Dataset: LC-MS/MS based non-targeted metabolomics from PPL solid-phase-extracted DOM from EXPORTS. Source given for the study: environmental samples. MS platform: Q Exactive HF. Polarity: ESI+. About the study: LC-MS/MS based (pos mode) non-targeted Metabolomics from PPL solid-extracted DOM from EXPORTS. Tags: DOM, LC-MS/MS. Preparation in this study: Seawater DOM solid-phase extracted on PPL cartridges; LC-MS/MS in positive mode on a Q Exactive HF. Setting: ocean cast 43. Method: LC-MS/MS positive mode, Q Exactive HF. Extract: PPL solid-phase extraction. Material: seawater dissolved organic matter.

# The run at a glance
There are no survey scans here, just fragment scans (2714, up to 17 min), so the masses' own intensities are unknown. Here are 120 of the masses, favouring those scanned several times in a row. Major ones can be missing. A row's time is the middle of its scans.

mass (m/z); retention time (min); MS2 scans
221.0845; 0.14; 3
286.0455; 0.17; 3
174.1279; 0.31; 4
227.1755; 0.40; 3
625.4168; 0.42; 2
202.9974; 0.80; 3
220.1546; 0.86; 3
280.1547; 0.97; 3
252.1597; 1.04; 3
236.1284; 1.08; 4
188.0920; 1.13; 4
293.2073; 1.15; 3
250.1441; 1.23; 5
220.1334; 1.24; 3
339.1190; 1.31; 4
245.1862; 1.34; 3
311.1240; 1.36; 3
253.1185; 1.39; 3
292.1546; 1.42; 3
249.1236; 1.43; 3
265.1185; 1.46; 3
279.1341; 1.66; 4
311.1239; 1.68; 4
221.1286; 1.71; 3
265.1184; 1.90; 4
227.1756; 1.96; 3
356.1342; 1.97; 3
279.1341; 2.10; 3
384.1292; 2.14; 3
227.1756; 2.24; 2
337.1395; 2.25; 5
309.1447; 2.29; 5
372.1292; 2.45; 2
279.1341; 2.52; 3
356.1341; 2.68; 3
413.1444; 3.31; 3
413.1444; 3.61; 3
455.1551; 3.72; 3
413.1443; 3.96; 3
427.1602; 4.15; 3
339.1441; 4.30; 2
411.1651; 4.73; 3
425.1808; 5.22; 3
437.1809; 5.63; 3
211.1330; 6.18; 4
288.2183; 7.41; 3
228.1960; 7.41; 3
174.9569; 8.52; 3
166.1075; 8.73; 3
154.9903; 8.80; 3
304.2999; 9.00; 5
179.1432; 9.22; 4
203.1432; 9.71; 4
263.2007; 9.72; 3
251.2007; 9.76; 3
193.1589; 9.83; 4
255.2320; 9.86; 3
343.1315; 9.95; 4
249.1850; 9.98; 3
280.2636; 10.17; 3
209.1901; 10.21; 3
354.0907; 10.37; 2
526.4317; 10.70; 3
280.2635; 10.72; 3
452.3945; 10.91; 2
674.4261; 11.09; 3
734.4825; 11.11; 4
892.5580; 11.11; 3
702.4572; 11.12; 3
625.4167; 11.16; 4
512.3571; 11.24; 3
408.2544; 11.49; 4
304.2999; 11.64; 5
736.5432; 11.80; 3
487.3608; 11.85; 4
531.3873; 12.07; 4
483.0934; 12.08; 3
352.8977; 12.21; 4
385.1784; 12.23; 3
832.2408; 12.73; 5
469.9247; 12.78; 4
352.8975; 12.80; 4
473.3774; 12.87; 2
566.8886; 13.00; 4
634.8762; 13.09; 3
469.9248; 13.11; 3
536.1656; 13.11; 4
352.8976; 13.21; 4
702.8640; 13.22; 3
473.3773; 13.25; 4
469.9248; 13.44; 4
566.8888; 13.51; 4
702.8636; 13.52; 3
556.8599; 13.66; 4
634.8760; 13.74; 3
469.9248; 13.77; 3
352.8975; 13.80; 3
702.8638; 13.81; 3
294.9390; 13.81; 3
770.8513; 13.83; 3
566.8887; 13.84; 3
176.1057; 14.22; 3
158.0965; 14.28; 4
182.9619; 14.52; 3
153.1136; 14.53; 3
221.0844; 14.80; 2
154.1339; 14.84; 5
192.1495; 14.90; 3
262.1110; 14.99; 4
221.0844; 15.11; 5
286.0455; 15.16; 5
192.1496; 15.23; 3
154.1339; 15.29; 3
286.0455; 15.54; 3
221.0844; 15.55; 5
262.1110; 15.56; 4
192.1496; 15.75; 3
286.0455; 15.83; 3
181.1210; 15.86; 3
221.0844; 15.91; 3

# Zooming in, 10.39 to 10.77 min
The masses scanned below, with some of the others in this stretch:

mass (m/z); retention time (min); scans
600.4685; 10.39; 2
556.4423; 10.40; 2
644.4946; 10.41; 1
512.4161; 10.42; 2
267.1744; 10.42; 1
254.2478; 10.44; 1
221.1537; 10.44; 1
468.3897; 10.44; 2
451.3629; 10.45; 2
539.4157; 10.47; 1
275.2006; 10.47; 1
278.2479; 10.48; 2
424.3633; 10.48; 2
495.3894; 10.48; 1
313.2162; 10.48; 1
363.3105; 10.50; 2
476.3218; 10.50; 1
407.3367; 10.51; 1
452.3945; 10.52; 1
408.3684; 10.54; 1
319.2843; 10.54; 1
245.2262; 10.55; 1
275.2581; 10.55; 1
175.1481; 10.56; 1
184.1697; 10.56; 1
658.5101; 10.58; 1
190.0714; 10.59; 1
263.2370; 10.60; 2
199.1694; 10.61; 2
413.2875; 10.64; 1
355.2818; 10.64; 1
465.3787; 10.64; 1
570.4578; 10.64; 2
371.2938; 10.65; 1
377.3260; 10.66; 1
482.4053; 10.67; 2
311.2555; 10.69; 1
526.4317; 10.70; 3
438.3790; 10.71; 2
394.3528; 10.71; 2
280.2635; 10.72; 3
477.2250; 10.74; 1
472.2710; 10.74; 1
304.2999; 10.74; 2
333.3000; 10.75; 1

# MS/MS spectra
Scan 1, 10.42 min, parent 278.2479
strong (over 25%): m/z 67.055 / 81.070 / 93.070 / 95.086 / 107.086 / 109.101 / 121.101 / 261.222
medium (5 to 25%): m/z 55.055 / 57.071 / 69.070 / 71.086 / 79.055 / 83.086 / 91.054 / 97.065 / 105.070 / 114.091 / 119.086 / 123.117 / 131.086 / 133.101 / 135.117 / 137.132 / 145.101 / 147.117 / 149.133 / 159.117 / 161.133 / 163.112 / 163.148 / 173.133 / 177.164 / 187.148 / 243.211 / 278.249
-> Composition C18H32NO+; not identified further. Class: Fatty Acyls.
Fragment ions: 278.249 C18H32NO+ (precursor) | 261.222 C18H29O+ (NH3 lost) | 243.211 C18H27+ (H2O + NH3 lost) | 177.164 C13H21+ | 163.148 C12H19+ | 163.112 C11H15O+ | 161.133 C12H17+ | 149.133 C11H17+ | 147.117 C11H15+ | 145.101 C11H13+ | 137.132 C10H17+ | 135.117 C10H15+ | 133.101 C10H13+ | 131.086 C10H11+ | 123.117 C9H15+ | 121.101 C9H13+ | 119.086 C9H11+ | 114.091 C6H12NO+ | 109.101 C8H13+ | 107.086 C8H11+ | 105.070 C8H9+ | 97.065 C6H9O+ | 95.086 C7H11+ | 93.070 C7H9+ | 91.054 C7H7+ | 83.086 C6H11+ | 81.070 C6H9+ | 79.055 C6H7+ | 71.086 C5H11+ | 69.070 C5H9+ | 67.055 C5H7+ | 57.071 C4H9+ | 55.055 C4H7+

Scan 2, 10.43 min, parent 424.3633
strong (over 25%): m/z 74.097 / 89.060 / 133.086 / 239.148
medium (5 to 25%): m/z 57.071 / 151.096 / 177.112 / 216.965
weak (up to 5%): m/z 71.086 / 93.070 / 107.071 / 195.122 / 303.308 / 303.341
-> Composition C22H50NO6+; not identified further.
Fragment ions: 151.096 C6H15O4+ | 57.071 C4H9+

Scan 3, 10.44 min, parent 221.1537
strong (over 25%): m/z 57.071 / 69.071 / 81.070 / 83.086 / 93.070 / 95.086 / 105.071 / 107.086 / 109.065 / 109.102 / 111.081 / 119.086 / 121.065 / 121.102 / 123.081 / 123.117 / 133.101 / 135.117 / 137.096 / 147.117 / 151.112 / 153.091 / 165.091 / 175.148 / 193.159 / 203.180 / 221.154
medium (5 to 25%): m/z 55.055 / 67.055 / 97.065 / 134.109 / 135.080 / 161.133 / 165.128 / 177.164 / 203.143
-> Composition C14H21O2+; not identified further.
Fragment ions: 221.154 C14H21O2+ (precursor) | 203.143 C14H19O+ (H2O lost) | 193.159 C13H21O+ (CO lost) | 177.164 C13H21+ (CO2 lost) | 175.148 C13H19+ (CH2O2 lost) | 165.128 C11H17O+ (C3H4O lost) | 165.091 C10H13O2+ (C4H8 lost) | 161.133 C12H17+ (C2H4O2 lost) | 153.091 C9H13O2+ (C5H8 lost) | 151.112 C10H15O+ (C4H6O lost) | 147.117 C11H15+ (C3H6O2 lost) | 137.096 C9H13O+ (C5H8O lost) | 135.117 C10H15+ (C4H6O2 lost) | 135.080 C9H11O+ (C5H10O lost) | 134.109 C10H14+• | 133.101 C10H13+ (C4H8O2 lost) | 123.117 C9H15+ (C5H6O2 lost) | 123.081 C8H11O+ (C6H10O lost) | 121.102 C9H13+ | 121.065 C8H9O+ | 119.086 C9H11+ | 111.081 C7H11O+ | 109.102 C8H13+ | 109.065 C7H9O+ | 107.086 C8H11+ | 105.071 C8H9+ | 97.065 C6H9O+ | 95.086 C7H11+ | 93.070 C7H9+ | 83.086 C6H11+ | 81.070 C6H9+ | 69.071 C5H9+ | 67.055 C5H7+ | 57.071 C4H9+ | 55.055 C4H7+

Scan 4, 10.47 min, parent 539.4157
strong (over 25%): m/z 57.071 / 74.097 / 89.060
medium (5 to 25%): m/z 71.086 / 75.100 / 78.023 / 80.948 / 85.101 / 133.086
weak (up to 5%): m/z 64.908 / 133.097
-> Composition C28H59O9+; not identified further.
Fragment ions: 133.086 C6H13O3+ | 89.060 C4H9O2+ | 85.101 C6H13+ | 71.086 C5H11+ | 57.071 C4H9+

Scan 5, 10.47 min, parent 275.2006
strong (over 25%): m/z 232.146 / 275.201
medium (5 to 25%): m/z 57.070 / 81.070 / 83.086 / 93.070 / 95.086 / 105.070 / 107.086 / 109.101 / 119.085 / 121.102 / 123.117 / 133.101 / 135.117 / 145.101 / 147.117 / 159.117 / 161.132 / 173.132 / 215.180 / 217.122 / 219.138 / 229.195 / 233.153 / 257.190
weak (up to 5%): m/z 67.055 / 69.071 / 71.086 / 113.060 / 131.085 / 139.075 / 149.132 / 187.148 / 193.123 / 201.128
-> Composition C18H27O2+; not identified further.
Fragment ions: 275.201 C18H27O2+ (precursor) | 232.146 C15H20O2+• | 229.195 C17H25+ (CH2O2 lost) | 219.138 C14H19O2+ (C4H8 lost) | 215.180 C16H23+ (C2H4O2 lost) | 201.128 C14H17O+ (C4H10O lost) | 193.123 C12H17O2+ (C6H10 lost) | 187.148 C14H19+ (C4H8O2 lost) | 173.132 C13H17+ | 161.132 C12H17+ | 159.117 C12H15+ | 149.132 C11H17+ | 147.117 C11H15+ | 145.101 C11H13+ | 139.075 C8H11O2+ | 135.117 C10H15+ | 131.085 C10H11+ | 123.117 C9H15+ | 121.102 C9H13+ | 119.085 C9H11+ | 113.060 C6H9O2+ | 109.101 C8H13+ | 107.086 C8H11+ | 105.070 C8H9+ | 95.086 C7H11+ | 93.070 C7H9+ | 83.086 C6H11+ | 81.070 C6H9+ | 71.086 C5H11+ | 69.071 C5H9+ | 67.055 C5H7+ | 57.070 C4H9+

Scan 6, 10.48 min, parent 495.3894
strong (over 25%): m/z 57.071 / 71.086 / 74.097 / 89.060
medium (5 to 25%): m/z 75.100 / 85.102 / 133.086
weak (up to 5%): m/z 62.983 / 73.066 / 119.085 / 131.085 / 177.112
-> Composition C26H55O8+; not identified further. Class: Organooxygen compounds.
Fragment ions: 177.112 C8H17O4+ | 133.086 C6H13O3+ | 89.060 C4H9O2+ | 85.102 C6H13+ | 73.066 C4H9O+ | 71.086 C5H11+ | 57.071 C4H9+

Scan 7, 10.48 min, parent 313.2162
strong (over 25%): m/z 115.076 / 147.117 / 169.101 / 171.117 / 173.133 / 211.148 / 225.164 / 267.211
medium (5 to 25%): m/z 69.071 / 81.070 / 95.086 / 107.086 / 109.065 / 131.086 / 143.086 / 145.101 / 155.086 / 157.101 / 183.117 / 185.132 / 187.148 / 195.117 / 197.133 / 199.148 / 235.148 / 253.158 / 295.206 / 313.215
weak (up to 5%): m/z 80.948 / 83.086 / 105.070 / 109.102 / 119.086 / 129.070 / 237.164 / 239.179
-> Composition C21H29O2+; not identified further. Class: Prenol lipids.
Fragment ions: 313.215 C21H29O2+ (precursor) | 267.211 C20H27+ (CH2O2 lost) | 239.179 C18H23+ (C3H6O2 lost) | 225.164 C17H21+ (C4H8O2 lost) | 211.148 C16H19+ | 199.148 C15H19+ | 197.133 C15H17+ | 195.117 C15H15+ | 187.148 C14H19+ | 185.132 C14H17+ | 183.117 C14H15+ | 173.133 C13H17+ | 171.117 C13H15+ | 169.101 C13H13+ | 157.101 C12H13+ | 155.086 C12H11+ | 147.117 C11H15+ | 145.101 C11H13+ | 143.086 C11H11+ | 131.086 C10H11+ | 115.076 C6H11O2+ | 109.102 C8H13+ | 109.065 C7H9O+ | 107.086 C8H11+ | 105.070 C8H9+ | 95.086 C7H11+ | 81.070 C6H9+ | 69.071 C5H9+

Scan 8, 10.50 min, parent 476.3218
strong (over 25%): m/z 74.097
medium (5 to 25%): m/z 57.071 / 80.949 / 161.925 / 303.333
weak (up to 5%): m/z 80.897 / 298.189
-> Ranked ion formulas (unconfirmed): C24H46NO8+, score 0.21. Fragments with one fitting formula: 74.097 C4H12N+.

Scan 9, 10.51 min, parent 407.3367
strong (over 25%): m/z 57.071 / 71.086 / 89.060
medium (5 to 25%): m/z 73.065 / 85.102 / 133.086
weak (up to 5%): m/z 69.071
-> [M+H]+, C22H46O6, CCCCCCCCCCCCOCCOCCOCCOCCOCCO, Laureth-5 [level 2] Branching and double-bond position are not determined by this spectrum. (Organic oxygen compounds > Organooxygen compounds).
Fragment ions: 85.102 C6H13+ | 73.065 C4H9O+ | 71.086 C5H11+ | 69.071 C5H9+ | 57.071 C4H9+

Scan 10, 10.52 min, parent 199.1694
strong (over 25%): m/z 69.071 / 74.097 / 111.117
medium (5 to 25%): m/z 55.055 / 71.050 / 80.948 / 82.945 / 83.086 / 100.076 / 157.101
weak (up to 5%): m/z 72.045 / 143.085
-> Composition C12H23O2+; not identified further.
Fragment ions: 111.117 C8H15+ (C4H8O2 lost) | 83.086 C6H11+ | 71.050 C4H7O+ | 69.071 C5H9+ | 55.055 C4H7+
Candidates, with the chance of each: 12% CC(C)C(=O)OCC(C)(C)C(O)C(C)C as [M+H-H2O]+ | 3% [(E)-6-methylhept-4-enyl] 2-methylpropanoate, CC(C)C=CCCCOC(=O)C(C)C as [M+H]+ | 85% none of these

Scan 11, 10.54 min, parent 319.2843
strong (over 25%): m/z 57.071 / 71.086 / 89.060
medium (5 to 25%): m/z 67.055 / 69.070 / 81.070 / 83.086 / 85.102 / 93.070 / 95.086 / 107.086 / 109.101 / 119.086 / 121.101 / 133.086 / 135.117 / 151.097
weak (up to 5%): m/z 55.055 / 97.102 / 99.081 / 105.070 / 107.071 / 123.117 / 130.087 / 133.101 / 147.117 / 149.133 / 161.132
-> Likely Triethylene Glycol Monododecyl Ether, CCCCCCCCCCCCOCCOCCOCCO or a close isomer (C18H38O4, [M+H]+). Class: Organooxygen compounds.
Fragment ions: 161.132 C12H17+ | 151.097 C6H15O4+ | 147.117 C11H15+ | 135.117 C10H15+ | 133.101 C10H13+ | 123.117 C9H15+ | 121.101 C9H13+ | 119.086 C9H11+ | 109.101 C8H13+ | 107.086 C8H11+ | 95.086 C7H11+ | 93.070 C7H9+ | 85.102 C6H13+ | 83.086 C6H11+ | 81.070 C6H9+ | 71.086 C5H11+ | 69.070 C5H9+ | 67.055 C5H7+ | 57.071 C4H9+ | 55.055 C4H7+

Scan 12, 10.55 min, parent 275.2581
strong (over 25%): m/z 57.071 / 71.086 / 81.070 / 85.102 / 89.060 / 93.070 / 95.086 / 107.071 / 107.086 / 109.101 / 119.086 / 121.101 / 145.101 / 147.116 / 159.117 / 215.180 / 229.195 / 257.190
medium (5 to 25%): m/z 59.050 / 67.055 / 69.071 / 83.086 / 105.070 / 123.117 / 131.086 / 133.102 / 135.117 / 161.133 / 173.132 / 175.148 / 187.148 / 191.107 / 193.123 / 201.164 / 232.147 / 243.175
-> Ion C16H35O3+, likely [M+H]+ of C16H34O3; structure open.
Fragment ions: 135.117 C10H15+ | 123.117 C9H15+ | 121.101 C9H13+ | 109.101 C8H13+ | 107.086 C8H11+ | 107.071 C4H11O3+ | 95.086 C7H11+ | 93.070 C7H9+ | 85.102 C6H13+ | 83.086 C6H11+ | 81.070 C6H9+ | 71.086 C5H11+ | 69.071 C5H9+ | 67.055 C5H7+ | 59.050 C3H7O+ | 57.071 C4H9+

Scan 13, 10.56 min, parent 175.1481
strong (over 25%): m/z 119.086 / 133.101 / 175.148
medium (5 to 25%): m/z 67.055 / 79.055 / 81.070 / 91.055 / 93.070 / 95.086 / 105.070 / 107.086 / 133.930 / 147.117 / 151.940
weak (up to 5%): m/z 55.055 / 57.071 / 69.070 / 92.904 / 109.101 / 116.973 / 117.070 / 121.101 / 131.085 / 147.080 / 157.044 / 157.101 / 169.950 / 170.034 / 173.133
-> Composition C13H19+; not identified further.
Fragment ions: 175.148 C13H19+ (precursor) | 147.117 C11H15+ (C2H4 lost) | 133.101 C10H13+ (C3H6 lost) | 131.085 C10H11+ (C3H8 lost) | 121.101 C9H13+ (C4H6 lost) | 119.086 C9H11+ (C4H8 lost) | 109.101 C8H13+ (C5H6 lost) | 107.086 C8H11+ (C5H8 lost) | 105.070 C8H9+ (C5H10 lost) | 95.086 C7H11+ (C6H8 lost) | 93.070 C7H9+ (C6H10 lost) | 91.055 C7H7+ (C6H12 lost) | 81.070 C6H9+ (C7H10 lost) | 79.055 C6H7+ (C7H12 lost) | 69.070 C5H9+ | 67.055 C5H7+ | 57.071 C4H9+ | 55.055 C4H7+

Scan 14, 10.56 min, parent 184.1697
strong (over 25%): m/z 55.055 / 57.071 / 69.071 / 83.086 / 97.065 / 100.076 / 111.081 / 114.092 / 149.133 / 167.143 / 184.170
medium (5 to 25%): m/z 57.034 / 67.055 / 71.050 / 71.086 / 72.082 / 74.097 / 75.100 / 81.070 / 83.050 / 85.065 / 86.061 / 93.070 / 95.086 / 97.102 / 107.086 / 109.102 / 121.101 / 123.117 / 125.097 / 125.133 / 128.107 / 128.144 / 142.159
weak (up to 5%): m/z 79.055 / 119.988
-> Composition C11H22NO+; not identified further.
Fragment ions: 184.170 C11H22NO+ (precursor) | 167.143 C11H19O+ (NH3 lost) | 149.133 C11H17+ (H2O + NH3 lost) | 142.159 C9H20N+ (C2H2O lost) | 128.144 C8H18N+ (C3H4O lost) | 128.107 C7H14NO+ (C4H8 lost) | 125.133 C9H17+ (C2H5NO lost) | 125.097 C8H13O+ (C3H9N lost) | 123.117 C9H15+ (C2H7NO lost) | 121.101 C9H13+ | 114.092 C6H12NO+ (C5H10 lost) | 111.081 C7H11O+ (C4H11N lost) | 109.102 C8H13+ (C3H9NO lost) | 107.086 C8H11+ | 100.076 C5H10NO+ (C6H12 lost) | 97.102 C7H13+ (C4H9NO lost) | 97.065 C6H9O+ (C5H13N lost) | 95.086 C7H11+ (C4H11NO lost) | 93.070 C7H9+ | 86.061 C4H8NO+ (C7H14 lost) | 85.065 C5H9O+ (C6H13N lost) | 83.086 C6H11+ | 83.050 C5H7O+ | 81.070 C6H9+ | 79.055 C6H7+ | 74.097 C4H12N+ | 72.082 C4H10N+ | 71.086 C5H11+ | 71.050 C4H7O+ | 69.071 C5H9+ | 67.055 C5H7+ | 57.071 C4H9+ | 57.034 C3H5O+ | 55.055 C4H7+

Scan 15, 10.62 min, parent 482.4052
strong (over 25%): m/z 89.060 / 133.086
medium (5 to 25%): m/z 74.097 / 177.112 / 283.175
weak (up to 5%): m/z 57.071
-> Ion C25H56NO7+, likely [M+NH4]+ of C25H52O7; structure open. Class: Organooxygen compounds.
Fragment ions: 283.175 C12H27O7+ | 57.071 C4H9+
Candidates for C25H52O7 [M+NH4]+, with the chance of each: 21% CCCCCCCCCCCCCOCCOCCOCCOCCOCCOCCO | 12% CCCCCCCCCCCC(C)OCCOCCOCCOCCOCCOCCO (in silico) | 3% CC(C)CCCCCCCCCCOCCOCCOCCOCCOCCOCCO | 64% none of these

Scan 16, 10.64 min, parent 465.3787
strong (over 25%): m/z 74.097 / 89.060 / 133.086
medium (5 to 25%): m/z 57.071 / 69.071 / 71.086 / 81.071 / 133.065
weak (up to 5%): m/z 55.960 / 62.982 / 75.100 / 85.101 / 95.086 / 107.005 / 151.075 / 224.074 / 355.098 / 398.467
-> Elutes with scan 15, and together they fit one molecule, C25H52O7, as [M+NH4]+ there and [M+H]+ here. So this ion is probably C25H53O7+.
Fragment ions: 151.075 C9H11O2+ | 133.065 C9H9O+ | 95.086 C7H11+ | 85.101 C6H13+ | 81.071 C6H9+ | 71.086 C5H11+ | 69.071 C5H9+ | 57.071 C4H9+
Candidates for C25H52O7 [M+H]+, with the chance of each: 51% CCCCCCCCCCCCCOCCOCCOCCOCCOCCOCCO | 4% CC(C)CCCCCCCCCCOCCOCCOCCOCCOCCOCCO | 45% none of these

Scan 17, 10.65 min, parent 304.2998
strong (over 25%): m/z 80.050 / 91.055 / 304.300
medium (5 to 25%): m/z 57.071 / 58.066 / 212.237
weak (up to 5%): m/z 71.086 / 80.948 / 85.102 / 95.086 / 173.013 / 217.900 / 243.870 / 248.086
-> Composition C21H38N+; not identified further.
Fragment ions: 304.300 C21H38N+ (precursor) | 212.237 C14H30N+ (C7H8 lost) | 95.086 C7H11+ | 91.055 C7H7+ | 85.102 C6H13+ | 80.050 C5H6N+ | 71.086 C5H11+ | 58.066 C3H8N+ | 57.071 C4H9+

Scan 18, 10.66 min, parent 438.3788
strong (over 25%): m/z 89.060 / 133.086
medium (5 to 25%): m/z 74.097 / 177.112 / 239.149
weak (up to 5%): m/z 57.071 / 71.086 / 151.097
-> Ion C23H52NO6+, likely [M+NH4]+ of C23H48O6; structure open. Class: Organooxygen compounds.
Fragment ions: 239.149 C10H23O6+ | 151.097 C6H15O4+ | 57.071 C4H9+
Candidates for C23H48O6 [M+NH4]+, with the chance of each: 19% 2-[2-[2-[2-(2-tridecoxyethoxy)ethoxy]ethoxy]ethoxy]ethanol, CCCCCCCCCCCCCOCCOCCOCCOCCOCCO | 13% CCCCCCCCCCCC(C)OCCOCCOCCOCCOCCO (in silico) | 68% none of these

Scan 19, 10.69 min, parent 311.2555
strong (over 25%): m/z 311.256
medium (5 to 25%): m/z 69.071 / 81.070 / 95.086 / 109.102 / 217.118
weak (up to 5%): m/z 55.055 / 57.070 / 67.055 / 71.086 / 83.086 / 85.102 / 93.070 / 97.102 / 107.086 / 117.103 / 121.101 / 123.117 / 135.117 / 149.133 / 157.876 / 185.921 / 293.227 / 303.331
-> Fragments with one fitting formula: 109.102 C8H13+, 107.086 C8H11+, 95.086 C7H11+, 93.070 C7H9+, 85.102 C6H13+, 83.086 C6H11+, 81.070 C6H9+, 71.086 C5H11+, 69.071 C5H9+, 67.055 C5H7+, 57.070 C4H9+, 55.055 C4H7+.

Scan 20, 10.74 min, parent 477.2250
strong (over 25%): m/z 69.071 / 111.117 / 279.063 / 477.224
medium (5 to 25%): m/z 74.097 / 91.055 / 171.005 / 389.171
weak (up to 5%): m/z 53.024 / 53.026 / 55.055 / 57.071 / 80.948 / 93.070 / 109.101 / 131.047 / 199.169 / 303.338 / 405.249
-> Tentatively CC(C)C(=O)OCC(C)(C)C(OC(=O)c1ccccc1C(=O)OCc1ccccc1)C(C)C or a related isomer (C27H34O6, [M+Na]+). Class: Benzene and substituted derivatives.
Fragment ions: 477.224 C27H34NaO6+ (precursor) | 279.063 C15H12NaO4+ | 199.169 C12H23O2+ | 131.047 C7H8NaO+ | 111.117 C8H15+ | 109.101 C8H13+ | 91.055 C7H7+ | 69.071 C5H9+ | 57.071 C4H9+ | 55.055 C4H7+

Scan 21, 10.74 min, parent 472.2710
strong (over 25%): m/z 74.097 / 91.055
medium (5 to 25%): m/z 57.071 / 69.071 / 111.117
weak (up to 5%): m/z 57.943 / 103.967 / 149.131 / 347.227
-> Comes out with scan 20, and the two masses fit one molecule, C27H34O6, as [M+Na]+ there and [M+NH4]+ here. So this ion is probably C27H38NO6+.
Fragment ions: 111.117 C8H15+ | 91.055 C7H7+ | 69.071 C5H9+ | 57.071 C4H9+

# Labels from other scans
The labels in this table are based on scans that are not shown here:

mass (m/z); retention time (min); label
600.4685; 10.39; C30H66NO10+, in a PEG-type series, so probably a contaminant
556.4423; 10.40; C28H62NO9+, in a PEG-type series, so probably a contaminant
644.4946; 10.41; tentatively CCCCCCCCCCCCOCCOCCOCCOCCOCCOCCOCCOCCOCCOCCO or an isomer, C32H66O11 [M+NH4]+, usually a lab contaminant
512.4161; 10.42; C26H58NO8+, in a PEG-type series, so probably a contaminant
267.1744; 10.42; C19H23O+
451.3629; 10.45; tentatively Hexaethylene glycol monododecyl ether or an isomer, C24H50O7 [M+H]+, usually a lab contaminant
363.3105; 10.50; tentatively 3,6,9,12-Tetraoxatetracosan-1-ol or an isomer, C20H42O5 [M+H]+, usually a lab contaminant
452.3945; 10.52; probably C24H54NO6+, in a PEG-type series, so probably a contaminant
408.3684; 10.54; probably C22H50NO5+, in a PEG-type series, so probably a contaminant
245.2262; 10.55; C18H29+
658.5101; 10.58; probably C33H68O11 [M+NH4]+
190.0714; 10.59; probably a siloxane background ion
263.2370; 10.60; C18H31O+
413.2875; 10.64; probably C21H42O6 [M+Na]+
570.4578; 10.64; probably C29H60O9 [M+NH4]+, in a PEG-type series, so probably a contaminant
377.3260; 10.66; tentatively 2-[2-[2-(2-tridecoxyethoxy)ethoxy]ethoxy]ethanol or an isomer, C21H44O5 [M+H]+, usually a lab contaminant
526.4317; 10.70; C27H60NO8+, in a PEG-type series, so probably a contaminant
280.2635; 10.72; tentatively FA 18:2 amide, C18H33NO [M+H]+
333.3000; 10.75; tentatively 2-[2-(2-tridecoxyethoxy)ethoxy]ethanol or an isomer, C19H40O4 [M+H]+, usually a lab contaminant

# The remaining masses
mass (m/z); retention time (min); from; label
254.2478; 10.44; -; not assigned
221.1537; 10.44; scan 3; C14H21O2+
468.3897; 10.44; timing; probably [M+NH4]+ of the molecule that gives 451.3629 (tentatively Hexaethylene glycol monododecyl ether or an isomer), usually a lab contaminant
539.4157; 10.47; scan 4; C28H59O9+, in a PEG-type series, so probably a contaminant
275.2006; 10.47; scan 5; C18H27O2+
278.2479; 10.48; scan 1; C18H32NO+
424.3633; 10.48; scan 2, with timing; probably [M+NH4]+ of the molecule that gives 407.3367 (putatively Laureth-5 or an isomer), usually a lab contaminant
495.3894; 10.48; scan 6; C26H55O8+, in a PEG-type series, so probably a contaminant
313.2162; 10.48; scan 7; C21H29O2+
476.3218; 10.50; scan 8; not assigned
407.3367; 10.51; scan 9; putatively Laureth-5 or an isomer, C22H46O6 [M+H]+, usually a lab contaminant
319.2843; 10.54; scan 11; likely Triethylene Glycol Monododecyl Ether or an isomer, C18H38O4 [M+H]+, usually a lab contaminant
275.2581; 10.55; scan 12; probably C16H34O3 [M+H]+, in a PEG-type series, so probably a contaminant
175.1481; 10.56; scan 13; C13H19+
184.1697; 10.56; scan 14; C11H22NO+
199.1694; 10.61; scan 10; C12H23O2+
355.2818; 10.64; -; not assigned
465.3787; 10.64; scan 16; probably C25H52O7 [M+H]+
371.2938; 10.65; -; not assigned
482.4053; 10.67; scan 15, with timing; probably [M+NH4]+ of the molecule that gives 465.3787 (C25H52O7)
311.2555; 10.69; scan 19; not assigned
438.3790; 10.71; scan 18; probably C23H48O6 [M+NH4]+, in a PEG-type series, so probably a contaminant
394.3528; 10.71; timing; probably [M+NH4]+ of the molecule that gives 377.3260 (C21H44O5), usually a lab contaminant
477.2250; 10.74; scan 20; tentatively CC(C)C(=O)OCC(C)(C)C(OC(=O)c1ccccc1C(=O)OCc1ccccc1)C(C)C or an isomer, C27H34O6 [M+Na]+, usually a lab contaminant
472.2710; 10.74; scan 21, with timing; probably [M+NH4]+ of the molecule that gives 477.2250 (C27H34O6), usually a lab contaminant
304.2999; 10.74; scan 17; C21H38N+

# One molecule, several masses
- At 10.45 min, 2 masses probably come from one molecule, tentatively Hexaethylene glycol monododecyl ether or an isomer (C24H50O7), usually a lab contaminant: 451.3629 [M+H]+ and 468.3897 [M+NH4]+.
- At 10.51 min, 2 masses probably come from one molecule, putatively Laureth-5 or an isomer (C22H46O6), usually a lab contaminant: 407.3367 [M+H]+ and 424.3633 [M+NH4]+.
- At 10.64 min, 2 masses probably come from one molecule, C25H52O7: 465.3787 [M+H]+ and 482.4053 [M+NH4]+.
- At 10.66 min, 2 masses probably come from one molecule, tentatively 2-[2-[2-(2-tridecoxyethoxy)ethoxy]ethoxy]ethanol or an isomer (C21H44O5), usually a lab contaminant: 377.3260 [M+H]+ and 394.3528 [M+NH4]+.
- At 10.74 min, 2 masses probably come from one molecule, tentatively CC(C)C(=O)OCC(C)(C)C(OC(=O)c1ccccc1C(=O)OCc1ccccc1)C(C)C or an isomer (C27H34O6), usually a lab contaminant: 477.2250 [M+Na]+ and 472.2710 [M+NH4]+.